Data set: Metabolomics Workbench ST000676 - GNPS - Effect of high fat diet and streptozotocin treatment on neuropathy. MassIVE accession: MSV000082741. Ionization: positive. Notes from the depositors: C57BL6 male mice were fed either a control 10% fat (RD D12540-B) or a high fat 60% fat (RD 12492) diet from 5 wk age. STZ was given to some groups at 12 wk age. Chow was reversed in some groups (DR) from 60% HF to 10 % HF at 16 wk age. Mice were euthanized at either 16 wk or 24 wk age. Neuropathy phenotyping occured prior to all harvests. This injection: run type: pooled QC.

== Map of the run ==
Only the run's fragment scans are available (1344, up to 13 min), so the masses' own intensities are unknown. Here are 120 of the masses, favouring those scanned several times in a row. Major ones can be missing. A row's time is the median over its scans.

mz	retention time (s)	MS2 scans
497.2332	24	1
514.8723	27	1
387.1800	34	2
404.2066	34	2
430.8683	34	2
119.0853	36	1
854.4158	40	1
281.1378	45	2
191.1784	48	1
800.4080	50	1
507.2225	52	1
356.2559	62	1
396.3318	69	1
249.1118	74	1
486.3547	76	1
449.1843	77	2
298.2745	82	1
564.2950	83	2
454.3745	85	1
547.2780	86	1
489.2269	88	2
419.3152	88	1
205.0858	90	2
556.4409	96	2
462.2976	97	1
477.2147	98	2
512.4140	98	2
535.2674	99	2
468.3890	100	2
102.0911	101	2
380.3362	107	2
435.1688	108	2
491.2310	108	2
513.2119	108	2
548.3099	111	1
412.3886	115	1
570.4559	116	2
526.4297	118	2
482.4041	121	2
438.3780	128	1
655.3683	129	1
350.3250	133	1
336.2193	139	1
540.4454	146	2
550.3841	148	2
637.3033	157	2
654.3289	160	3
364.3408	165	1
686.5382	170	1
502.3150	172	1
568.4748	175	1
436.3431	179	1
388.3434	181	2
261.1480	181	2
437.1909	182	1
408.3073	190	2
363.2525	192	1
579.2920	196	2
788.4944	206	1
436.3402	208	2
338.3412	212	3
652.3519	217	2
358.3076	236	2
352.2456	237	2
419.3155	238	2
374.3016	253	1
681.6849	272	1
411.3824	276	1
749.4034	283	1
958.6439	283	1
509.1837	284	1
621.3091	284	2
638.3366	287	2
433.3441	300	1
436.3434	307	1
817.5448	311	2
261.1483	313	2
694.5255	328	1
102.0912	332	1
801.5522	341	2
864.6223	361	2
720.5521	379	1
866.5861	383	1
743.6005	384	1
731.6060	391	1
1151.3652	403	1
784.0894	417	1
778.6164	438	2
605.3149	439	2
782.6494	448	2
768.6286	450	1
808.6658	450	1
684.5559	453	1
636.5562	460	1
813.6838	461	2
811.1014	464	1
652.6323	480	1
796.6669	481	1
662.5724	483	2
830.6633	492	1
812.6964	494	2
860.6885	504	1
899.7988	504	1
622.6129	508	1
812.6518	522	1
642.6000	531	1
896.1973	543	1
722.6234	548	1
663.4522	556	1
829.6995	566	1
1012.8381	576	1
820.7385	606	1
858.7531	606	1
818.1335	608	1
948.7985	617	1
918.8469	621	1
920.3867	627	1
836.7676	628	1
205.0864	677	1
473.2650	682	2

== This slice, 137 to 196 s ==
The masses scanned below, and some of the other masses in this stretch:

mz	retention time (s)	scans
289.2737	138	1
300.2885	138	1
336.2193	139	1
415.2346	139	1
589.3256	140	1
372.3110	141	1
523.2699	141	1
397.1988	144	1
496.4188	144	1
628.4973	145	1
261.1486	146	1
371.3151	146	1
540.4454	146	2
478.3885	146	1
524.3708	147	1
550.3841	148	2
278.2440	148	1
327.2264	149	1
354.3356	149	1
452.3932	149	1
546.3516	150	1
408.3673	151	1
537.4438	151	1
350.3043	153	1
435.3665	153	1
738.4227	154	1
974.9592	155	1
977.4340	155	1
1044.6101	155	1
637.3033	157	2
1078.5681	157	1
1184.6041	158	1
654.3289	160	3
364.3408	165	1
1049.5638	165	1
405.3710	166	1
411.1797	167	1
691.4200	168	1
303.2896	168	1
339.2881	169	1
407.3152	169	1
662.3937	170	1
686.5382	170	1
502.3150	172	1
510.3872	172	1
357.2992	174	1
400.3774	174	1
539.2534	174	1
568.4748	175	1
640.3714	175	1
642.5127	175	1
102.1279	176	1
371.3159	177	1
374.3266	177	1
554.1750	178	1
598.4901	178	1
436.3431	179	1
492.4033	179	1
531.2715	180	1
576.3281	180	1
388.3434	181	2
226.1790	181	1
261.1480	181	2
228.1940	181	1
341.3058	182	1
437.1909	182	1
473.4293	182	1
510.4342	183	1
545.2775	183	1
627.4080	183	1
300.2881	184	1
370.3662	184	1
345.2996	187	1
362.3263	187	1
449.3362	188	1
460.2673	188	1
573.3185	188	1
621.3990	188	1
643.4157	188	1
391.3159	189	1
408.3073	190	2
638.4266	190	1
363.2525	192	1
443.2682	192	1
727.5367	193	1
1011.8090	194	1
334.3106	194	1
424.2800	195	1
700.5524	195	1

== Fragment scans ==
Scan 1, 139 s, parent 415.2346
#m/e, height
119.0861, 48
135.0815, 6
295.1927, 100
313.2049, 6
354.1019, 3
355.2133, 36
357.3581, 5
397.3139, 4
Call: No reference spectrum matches. Candidate ion formulas, none certain: C22H31N4O4+ 0.13. Neutral losses: C2H4O2 to 355.2133. Small ions: 135.0815 C9H11O+, 119.0861 C9H11+.

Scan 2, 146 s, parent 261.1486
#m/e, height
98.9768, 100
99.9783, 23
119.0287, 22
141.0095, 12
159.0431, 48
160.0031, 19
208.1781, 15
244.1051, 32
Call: Ion formula probably C16H21O3+. This ion alone may not settle the call.

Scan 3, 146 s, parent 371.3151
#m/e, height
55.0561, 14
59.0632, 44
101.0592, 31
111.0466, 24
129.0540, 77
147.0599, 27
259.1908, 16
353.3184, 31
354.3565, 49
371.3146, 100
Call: Ion formula probably C22H43O4+.

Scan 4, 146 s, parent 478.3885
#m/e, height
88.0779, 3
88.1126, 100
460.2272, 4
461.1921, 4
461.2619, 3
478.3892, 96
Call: Ion formula probably C29H52NO4+. A better scan would help confirm this. Estimated probability 0.86.
Annotated peaks: 478.3892 precursor; 88.1126 C5H14N+

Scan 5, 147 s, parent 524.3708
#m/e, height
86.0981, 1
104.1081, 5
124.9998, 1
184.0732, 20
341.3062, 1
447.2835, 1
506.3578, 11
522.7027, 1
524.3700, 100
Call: LPC 18:0, C26H54NO7P, [M+H]+; lysophosphatidylcholine by its class-specific fragments. The spectrum gives chain length, not branching or attachment site.
Annotated peaks: 524.3700 precursor; 506.3578 C26H53NO6P+; 341.3062 C21H41O3+; 184.0732 C5H15NO4P+; 124.9998 C2H6O4P+; 104.1081 C5H14NO+

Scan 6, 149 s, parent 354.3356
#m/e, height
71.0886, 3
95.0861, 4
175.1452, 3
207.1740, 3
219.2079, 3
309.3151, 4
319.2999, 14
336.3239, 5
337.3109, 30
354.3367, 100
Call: The ion is C22H44NO2+. A better scan would help confirm this. Estimated probability 0.96.
Annotated peaks: 354.3367 precursor; 337.3109 C22H41O2+; 319.2999 C22H39O+; 309.3151 C21H41O+; 95.0861 C7H11+

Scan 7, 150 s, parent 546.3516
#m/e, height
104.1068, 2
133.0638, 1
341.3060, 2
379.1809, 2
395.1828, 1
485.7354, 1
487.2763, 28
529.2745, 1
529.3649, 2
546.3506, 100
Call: Elutes with scan 5, and together they fit one molecule, C26H54NO7P, as [M+H]+ there and [M+Na]+ here. So this ion is probably C26H54NNaO7P+.

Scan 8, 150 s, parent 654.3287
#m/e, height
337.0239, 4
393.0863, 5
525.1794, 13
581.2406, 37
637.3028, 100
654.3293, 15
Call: [M+NH4]+ of C33H50O8P2; best candidate, uncertain: CC(C)(C)c1ccc(OP2(=O)OCC3(CO2)COP(=O)(Oc2ccc(C(C)(C)C)cc2C(C)(C)C)OC3)c(C(C)(C)C)c1. Estimated probability 0.63.
Annotated peaks: 654.3293 precursor; 637.3028 C33H51O8P2+; 581.2406 C29H43O8P2+; 525.1794 C25H35O8P2+; 393.0863 C15H23O8P2+
Possible structures for C33H50O8P2 [M+NH4]+ (probability): CC(C)(C)c1ccc(OP2(=O)OCC3(CO2)COP(=O)(Oc2ccc(C(C)(C)C)cc2C(C)(C)C)OC3)c(C(C)(C)C)c1, p=0.63; other, p=0.37

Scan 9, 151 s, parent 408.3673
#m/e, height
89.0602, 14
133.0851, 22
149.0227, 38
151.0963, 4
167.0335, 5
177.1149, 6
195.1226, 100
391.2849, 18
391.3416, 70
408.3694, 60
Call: [M+NH4]+ of C22H46O5; a weak lead is 2-[2-[2-(2-tetradecoxyethoxy)ethoxy]ethoxy]ethanol, CCCCCCCCCCCCCCOCCOCCOCCOCCO or something close to it. Estimated probability 0.62.
Annotated peaks: 408.3694 precursor; 391.3416 C22H47O5+; 195.1226 C8H19O5+

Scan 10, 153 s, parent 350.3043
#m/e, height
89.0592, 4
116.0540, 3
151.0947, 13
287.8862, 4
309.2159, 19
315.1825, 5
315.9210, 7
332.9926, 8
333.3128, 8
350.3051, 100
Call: Ion formula probably C22H40NO2+. A better scan would help confirm this.

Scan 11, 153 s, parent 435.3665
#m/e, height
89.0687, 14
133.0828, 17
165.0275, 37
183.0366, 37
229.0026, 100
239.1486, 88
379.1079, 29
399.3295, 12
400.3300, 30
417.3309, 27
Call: Ion formula probably C24H51O6+. A better scan would help confirm this.

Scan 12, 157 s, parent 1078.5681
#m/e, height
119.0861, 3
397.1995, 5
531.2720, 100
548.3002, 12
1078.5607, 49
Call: Ion formula probably C66H80NO12+. This ion alone may not settle the call. Some main peaks are unassigned, so the spectrum may be mixed.

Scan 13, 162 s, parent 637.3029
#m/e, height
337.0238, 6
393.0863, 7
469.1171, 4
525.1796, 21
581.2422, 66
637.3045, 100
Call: Comes out with scan 8, and the two masses fit one molecule, C33H50O8P2, as [M+NH4]+ there and [M+H]+ here. That would make the ion C33H51O8P2+.
Annotated peaks: 637.3045 precursor; 581.2422 C29H43O8P2+; 525.1796 C25H35O8P2+; 469.1171 C21H27O8P2+; 393.0863 C15H23O8P2+; 337.0238 C11H15O8P2+

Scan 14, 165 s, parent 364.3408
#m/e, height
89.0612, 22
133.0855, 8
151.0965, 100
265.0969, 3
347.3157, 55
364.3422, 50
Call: Likely 2-[2-(2-tetradecoxyethoxy)ethoxy]ethanol, CCCCCCCCCCCCCCOCCOCCOCCO or a close isomer (C20H42O4, [M+NH4]+). Estimated probability 0.72.
Annotated peaks: 364.3422 precursor; 347.3157 C20H43O4+; 151.0965 C6H15O4+

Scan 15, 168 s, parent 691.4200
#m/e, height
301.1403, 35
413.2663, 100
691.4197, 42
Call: Ion formula probably C40H60NaO8+. A better scan would help confirm this. Estimated probability 0.85.
Annotated peaks: 691.4197 precursor; 413.2663 C24H38NaO4+; 301.1403 C16H22NaO4+

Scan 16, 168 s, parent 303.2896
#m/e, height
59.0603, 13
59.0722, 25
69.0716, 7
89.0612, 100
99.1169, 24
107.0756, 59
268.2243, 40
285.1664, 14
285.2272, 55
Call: Ion formula probably C18H39O3+. This ion alone may not settle the call.

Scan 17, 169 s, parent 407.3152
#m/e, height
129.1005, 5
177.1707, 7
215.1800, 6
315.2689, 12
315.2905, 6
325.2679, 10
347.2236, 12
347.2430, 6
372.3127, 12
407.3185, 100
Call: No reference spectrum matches. Formula: undetermined.

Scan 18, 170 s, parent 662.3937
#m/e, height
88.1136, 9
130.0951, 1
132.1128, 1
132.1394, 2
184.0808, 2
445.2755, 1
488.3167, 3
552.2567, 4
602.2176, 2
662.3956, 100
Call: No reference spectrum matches. Formula: undetermined. Small ions: 132.1394 C7H18NO+, 132.1128 C5H14N3O+.

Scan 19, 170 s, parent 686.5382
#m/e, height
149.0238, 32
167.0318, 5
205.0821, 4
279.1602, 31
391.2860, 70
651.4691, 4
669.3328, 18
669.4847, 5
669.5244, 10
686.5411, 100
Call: Ion formula probably C35H76NO11+. A better scan would help confirm this.

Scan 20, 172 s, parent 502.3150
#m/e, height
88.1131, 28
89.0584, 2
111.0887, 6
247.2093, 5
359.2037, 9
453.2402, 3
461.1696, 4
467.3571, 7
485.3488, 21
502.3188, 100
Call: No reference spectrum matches. Formula: undetermined. Small ions: 88.1131 C5H14N+.

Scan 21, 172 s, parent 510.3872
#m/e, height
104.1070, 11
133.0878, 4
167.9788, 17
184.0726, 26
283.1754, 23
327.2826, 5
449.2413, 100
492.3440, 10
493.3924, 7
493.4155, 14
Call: The ion is C26H57NO6P+.

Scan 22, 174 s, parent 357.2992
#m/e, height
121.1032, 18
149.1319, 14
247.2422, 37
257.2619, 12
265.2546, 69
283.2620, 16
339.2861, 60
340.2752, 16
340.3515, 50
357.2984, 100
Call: The ion is C21H41O4+. A better scan would help confirm this.

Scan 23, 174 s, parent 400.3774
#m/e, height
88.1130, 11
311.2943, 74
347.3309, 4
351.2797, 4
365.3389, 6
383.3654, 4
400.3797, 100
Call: Ion formula probably C24H50NO3+. Estimated probability 0.72.
Annotated peaks: 400.3797 precursor; 347.3309 C24H43O+; 311.2943 C20H39O2+; 88.1130 C5H14N+
Possible structures for C24H50NO3 [M]+ (probability): 2-hydroxyethyl-dimethyl-(2-octadecanoyloxyethyl)azanium, CCCCCCCCCCCCCCCCCC(=O)OCC[N+](C)(C)CCO, p=0.14; other, p=0.86

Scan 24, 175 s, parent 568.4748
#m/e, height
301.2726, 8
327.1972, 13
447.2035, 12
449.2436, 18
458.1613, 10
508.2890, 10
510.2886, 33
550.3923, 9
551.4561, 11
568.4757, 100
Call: Ion formula probably C30H66NO8+. A better scan would help confirm this.

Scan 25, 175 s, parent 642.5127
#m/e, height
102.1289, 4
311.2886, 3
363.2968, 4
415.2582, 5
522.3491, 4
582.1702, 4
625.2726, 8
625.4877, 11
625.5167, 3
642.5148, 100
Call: Ion formula probably C33H72NO10+. A better scan would help confirm this.

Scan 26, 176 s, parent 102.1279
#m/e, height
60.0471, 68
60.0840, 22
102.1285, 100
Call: Ion formula probably C6H16N+.

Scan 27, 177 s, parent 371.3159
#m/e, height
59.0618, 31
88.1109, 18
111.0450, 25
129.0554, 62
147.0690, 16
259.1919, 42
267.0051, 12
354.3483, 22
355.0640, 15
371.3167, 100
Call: The ion is C22H43O4+. A better scan would help confirm this.

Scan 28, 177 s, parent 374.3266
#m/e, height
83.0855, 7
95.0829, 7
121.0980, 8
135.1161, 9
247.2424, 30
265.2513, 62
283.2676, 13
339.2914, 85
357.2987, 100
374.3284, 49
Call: Likely the lipid MG 18:1 (C21H40O4, [M+NH4]+). Estimated probability 0.90.
Annotated peaks: 374.3284 precursor; 357.2987 C21H41O4+; 339.2914 C21H39O3+; 265.2513 C18H33O+; 247.2424 C18H31+; 135.1161 C10H15+; 83.0855 C6H11+

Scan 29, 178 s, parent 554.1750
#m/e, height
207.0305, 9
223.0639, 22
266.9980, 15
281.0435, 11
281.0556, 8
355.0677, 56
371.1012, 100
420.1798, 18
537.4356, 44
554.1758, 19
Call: Likely siloxane background ion. Estimated probability 0.95.

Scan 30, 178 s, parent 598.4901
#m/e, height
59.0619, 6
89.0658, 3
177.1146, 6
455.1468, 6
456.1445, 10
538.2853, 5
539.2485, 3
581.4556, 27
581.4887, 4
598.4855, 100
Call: The ion is C31H68NO9+. A better scan would help confirm this.

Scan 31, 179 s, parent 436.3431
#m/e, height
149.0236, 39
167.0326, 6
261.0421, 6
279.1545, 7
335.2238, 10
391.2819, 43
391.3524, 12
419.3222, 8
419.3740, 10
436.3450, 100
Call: The ion is C26H46NO4+. A better scan would help confirm this.

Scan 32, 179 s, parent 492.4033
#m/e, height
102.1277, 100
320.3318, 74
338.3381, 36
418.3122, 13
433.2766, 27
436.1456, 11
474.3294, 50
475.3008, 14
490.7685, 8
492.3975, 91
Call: Ion formula probably C30H54NO4+. A better scan would help confirm this. Estimated probability 0.80.
Annotated peaks: 320.3318 C22H42N+

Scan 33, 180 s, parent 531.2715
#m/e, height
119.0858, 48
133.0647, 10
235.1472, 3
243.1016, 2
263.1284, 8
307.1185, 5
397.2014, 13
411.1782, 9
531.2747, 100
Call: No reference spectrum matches. Candidate ion formulas, none certain: C26H44O9P+ 0.34; C33H39O6+ 0.11; C31H40NaO6+ 0.08. Small ions: 119.0858 C9H11+.

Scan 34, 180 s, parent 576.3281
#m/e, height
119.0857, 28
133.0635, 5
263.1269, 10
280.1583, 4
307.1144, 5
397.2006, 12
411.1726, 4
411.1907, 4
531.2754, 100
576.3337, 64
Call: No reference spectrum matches. Candidate ion formulas, none certain: C28H51NO9P+ 0.31. Small ions: 119.0857 C9H11+.

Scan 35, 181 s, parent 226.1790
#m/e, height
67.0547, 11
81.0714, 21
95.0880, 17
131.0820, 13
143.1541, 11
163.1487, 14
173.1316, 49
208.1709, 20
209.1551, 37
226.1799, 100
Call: Ion formula probably C13H24NO2+. Estimated probability 0.80.
Annotated peaks: 226.1799 precursor; 209.1551 C13H21O2+; 208.1709 C13H22NO+; 173.1316 C13H17+; 163.1487 C12H19+; 67.0547 C5H7+
Possible structures for C13H23NO2 [M+H]+ (probability): Cornifronin B, CCC(O)CC(C)C=C(C)C=C(C)C(N)=O, p=0.13; NCC1(CC(=O)O)CCCC2CCCCC21, p=0.06; other, p=0.81

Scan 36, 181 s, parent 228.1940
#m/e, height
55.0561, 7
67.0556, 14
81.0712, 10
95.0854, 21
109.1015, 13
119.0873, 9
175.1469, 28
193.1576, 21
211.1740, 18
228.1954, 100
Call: Ion formula probably C13H26NO2+. A better scan would help confirm this.

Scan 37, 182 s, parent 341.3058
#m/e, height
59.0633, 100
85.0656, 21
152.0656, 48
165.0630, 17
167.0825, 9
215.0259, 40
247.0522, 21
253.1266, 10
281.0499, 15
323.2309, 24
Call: Ion formula probably C21H41O3+. This spectrum alone may not be enough to confirm it.

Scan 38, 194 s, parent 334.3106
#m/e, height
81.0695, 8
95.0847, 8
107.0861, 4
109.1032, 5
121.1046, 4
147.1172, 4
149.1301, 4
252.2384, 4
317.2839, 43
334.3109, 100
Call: The ion is C22H40NO+. Estimated probability 0.99.
Annotated peaks: 334.3109 precursor; 317.2839 C22H37O+; 147.1172 C11H15+; 107.0861 C8H11+; 95.0847 C7H11+; 81.0695 C6H9+

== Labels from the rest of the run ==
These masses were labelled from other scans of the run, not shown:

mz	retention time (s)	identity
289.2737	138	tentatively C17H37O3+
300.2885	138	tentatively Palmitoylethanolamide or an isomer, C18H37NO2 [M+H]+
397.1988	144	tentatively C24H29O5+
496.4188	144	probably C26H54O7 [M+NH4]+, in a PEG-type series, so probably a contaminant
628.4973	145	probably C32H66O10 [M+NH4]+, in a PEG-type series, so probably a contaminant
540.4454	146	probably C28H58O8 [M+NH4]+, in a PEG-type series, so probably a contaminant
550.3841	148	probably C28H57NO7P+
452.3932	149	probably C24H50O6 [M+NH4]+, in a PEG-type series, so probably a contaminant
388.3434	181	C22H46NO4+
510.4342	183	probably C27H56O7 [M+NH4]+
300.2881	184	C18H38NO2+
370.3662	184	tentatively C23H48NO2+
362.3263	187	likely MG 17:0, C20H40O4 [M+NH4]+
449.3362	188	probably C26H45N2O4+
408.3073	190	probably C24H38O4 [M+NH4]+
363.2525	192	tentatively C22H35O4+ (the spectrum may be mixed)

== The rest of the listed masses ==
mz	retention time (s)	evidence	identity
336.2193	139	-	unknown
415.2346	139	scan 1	unknown
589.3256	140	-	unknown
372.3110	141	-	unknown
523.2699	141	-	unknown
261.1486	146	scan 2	tentatively C16H21O3+
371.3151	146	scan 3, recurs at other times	tentatively C22H43O4+ (perhaps background, or a peak's tail)
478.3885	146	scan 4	tentatively C29H52NO4+
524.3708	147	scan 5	LPC 18:0, C26H54NO7P [M+H]+
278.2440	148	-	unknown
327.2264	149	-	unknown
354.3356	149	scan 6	probably C22H44NO2+
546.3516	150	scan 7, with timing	probably [M+Na]+ of the molecule that gives 524.3708 (LPC 18:0)
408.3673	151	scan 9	tentatively 2-[2-[2-(2-tetradecoxyethoxy)ethoxy]ethoxy]ethanol or an isomer, C22H46O5 [M+NH4]+, usually a lab contaminant
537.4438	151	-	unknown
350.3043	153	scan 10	tentatively C22H40NO2+
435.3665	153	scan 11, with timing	probably [M+H]+ of the molecule that gives 452.3932 (C24H50O6), in a PEG-type series, so probably a contaminant
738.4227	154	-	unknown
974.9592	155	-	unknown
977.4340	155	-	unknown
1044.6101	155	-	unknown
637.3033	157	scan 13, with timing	probably [M+H]+ of the molecule that gives 654.3289 (C33H50O8P2), usually a lab contaminant
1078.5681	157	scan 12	tentatively C66H80NO12+ (the spectrum may be mixed)
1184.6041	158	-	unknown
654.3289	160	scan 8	tentatively CC(C)(C)c1ccc(OP2(=O)OCC3(CO2)COP(=O)(Oc2ccc(C(C)(C)C)cc2C(C)(C)C)OC3)c(C(C)(C)C)c1, C33H50O8P2 [M+NH4]+, usually a lab contaminant
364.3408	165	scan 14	likely 2-[2-(2-tetradecoxyethoxy)ethoxy]ethanol or an isomer, C20H42O4 [M+NH4]+, usually a lab contaminant
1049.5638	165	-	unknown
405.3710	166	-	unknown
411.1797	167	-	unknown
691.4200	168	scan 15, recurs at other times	tentatively C40H60NaO8+ (perhaps background, or a peak's tail)
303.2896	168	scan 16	tentatively C18H39O3+
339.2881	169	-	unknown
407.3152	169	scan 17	unknown
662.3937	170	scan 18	unknown
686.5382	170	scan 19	tentatively C35H76NO11+
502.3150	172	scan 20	unknown
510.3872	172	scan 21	probably C26H57NO6P+
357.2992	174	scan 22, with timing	probably [M+H]+ of the molecule that gives 374.3266 (likely MG 18:1)
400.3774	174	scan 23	tentatively C24H50NO3+
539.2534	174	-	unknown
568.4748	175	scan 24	tentatively C30H66NO8+
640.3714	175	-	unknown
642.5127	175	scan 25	tentatively C33H72NO10+
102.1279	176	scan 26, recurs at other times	tentatively C6H16N+ (perhaps background, or a peak's tail)
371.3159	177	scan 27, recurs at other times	probably C22H43O4+ (perhaps background, or a peak's tail)
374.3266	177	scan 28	likely MG 18:1, C21H40O4 [M+NH4]+
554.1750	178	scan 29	probably a siloxane background ion
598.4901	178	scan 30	probably C31H68NO9+
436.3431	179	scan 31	probably C26H46NO4+
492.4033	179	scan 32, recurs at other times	tentatively C30H54NO4+ (perhaps background, or a peak's tail)
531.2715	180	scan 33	unknown
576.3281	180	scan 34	unknown
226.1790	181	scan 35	tentatively C13H24NO2+
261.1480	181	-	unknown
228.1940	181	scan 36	tentatively C13H26NO2+
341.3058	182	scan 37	tentatively C21H41O3+
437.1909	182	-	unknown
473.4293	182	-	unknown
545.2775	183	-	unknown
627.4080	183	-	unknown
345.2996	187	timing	probably [M+H]+ of the molecule that gives 362.3263 (likely MG 17:0)
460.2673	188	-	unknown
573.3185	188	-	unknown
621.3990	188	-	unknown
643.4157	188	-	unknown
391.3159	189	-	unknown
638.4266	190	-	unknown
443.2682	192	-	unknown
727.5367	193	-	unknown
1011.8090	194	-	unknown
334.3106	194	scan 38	C22H40NO+
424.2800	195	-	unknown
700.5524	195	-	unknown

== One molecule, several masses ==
- At 147 s, 2 masses probably come from one molecule, LPC 18:0 (C26H54NO7P): 524.3708 [M+H]+ and 546.3516 [M+Na]+.
- At 149 s, 2 masses probably come from one molecule, C24H50O6, in a PEG-type series, so probably a contaminant: 452.3932 [M+NH4]+ and 435.3665 [M+H]+.
- At 160 s, 2 masses probably come from one molecule, tentatively CC(C)(C)c1ccc(OP2(=O)OCC3(CO2)COP(=O)(Oc2ccc(C(C)(C)C)cc2C(C)(C)C)OC3)c(C(C)(C)C)c1 (C33H50O8P2), usually a lab contaminant: 654.3289 [M+NH4]+ and 637.3033 [M+H]+.
- At 177 s, 2 masses probably come from one molecule, likely MG 18:1 (C21H40O4): 374.3266 [M+NH4]+ and 357.2992 [M+H]+.
- At 187 s, 2 masses probably come from one molecule, likely MG 17:0 (C20H40O4): 362.3263 [M+NH4]+ and 345.2996 [M+H]+.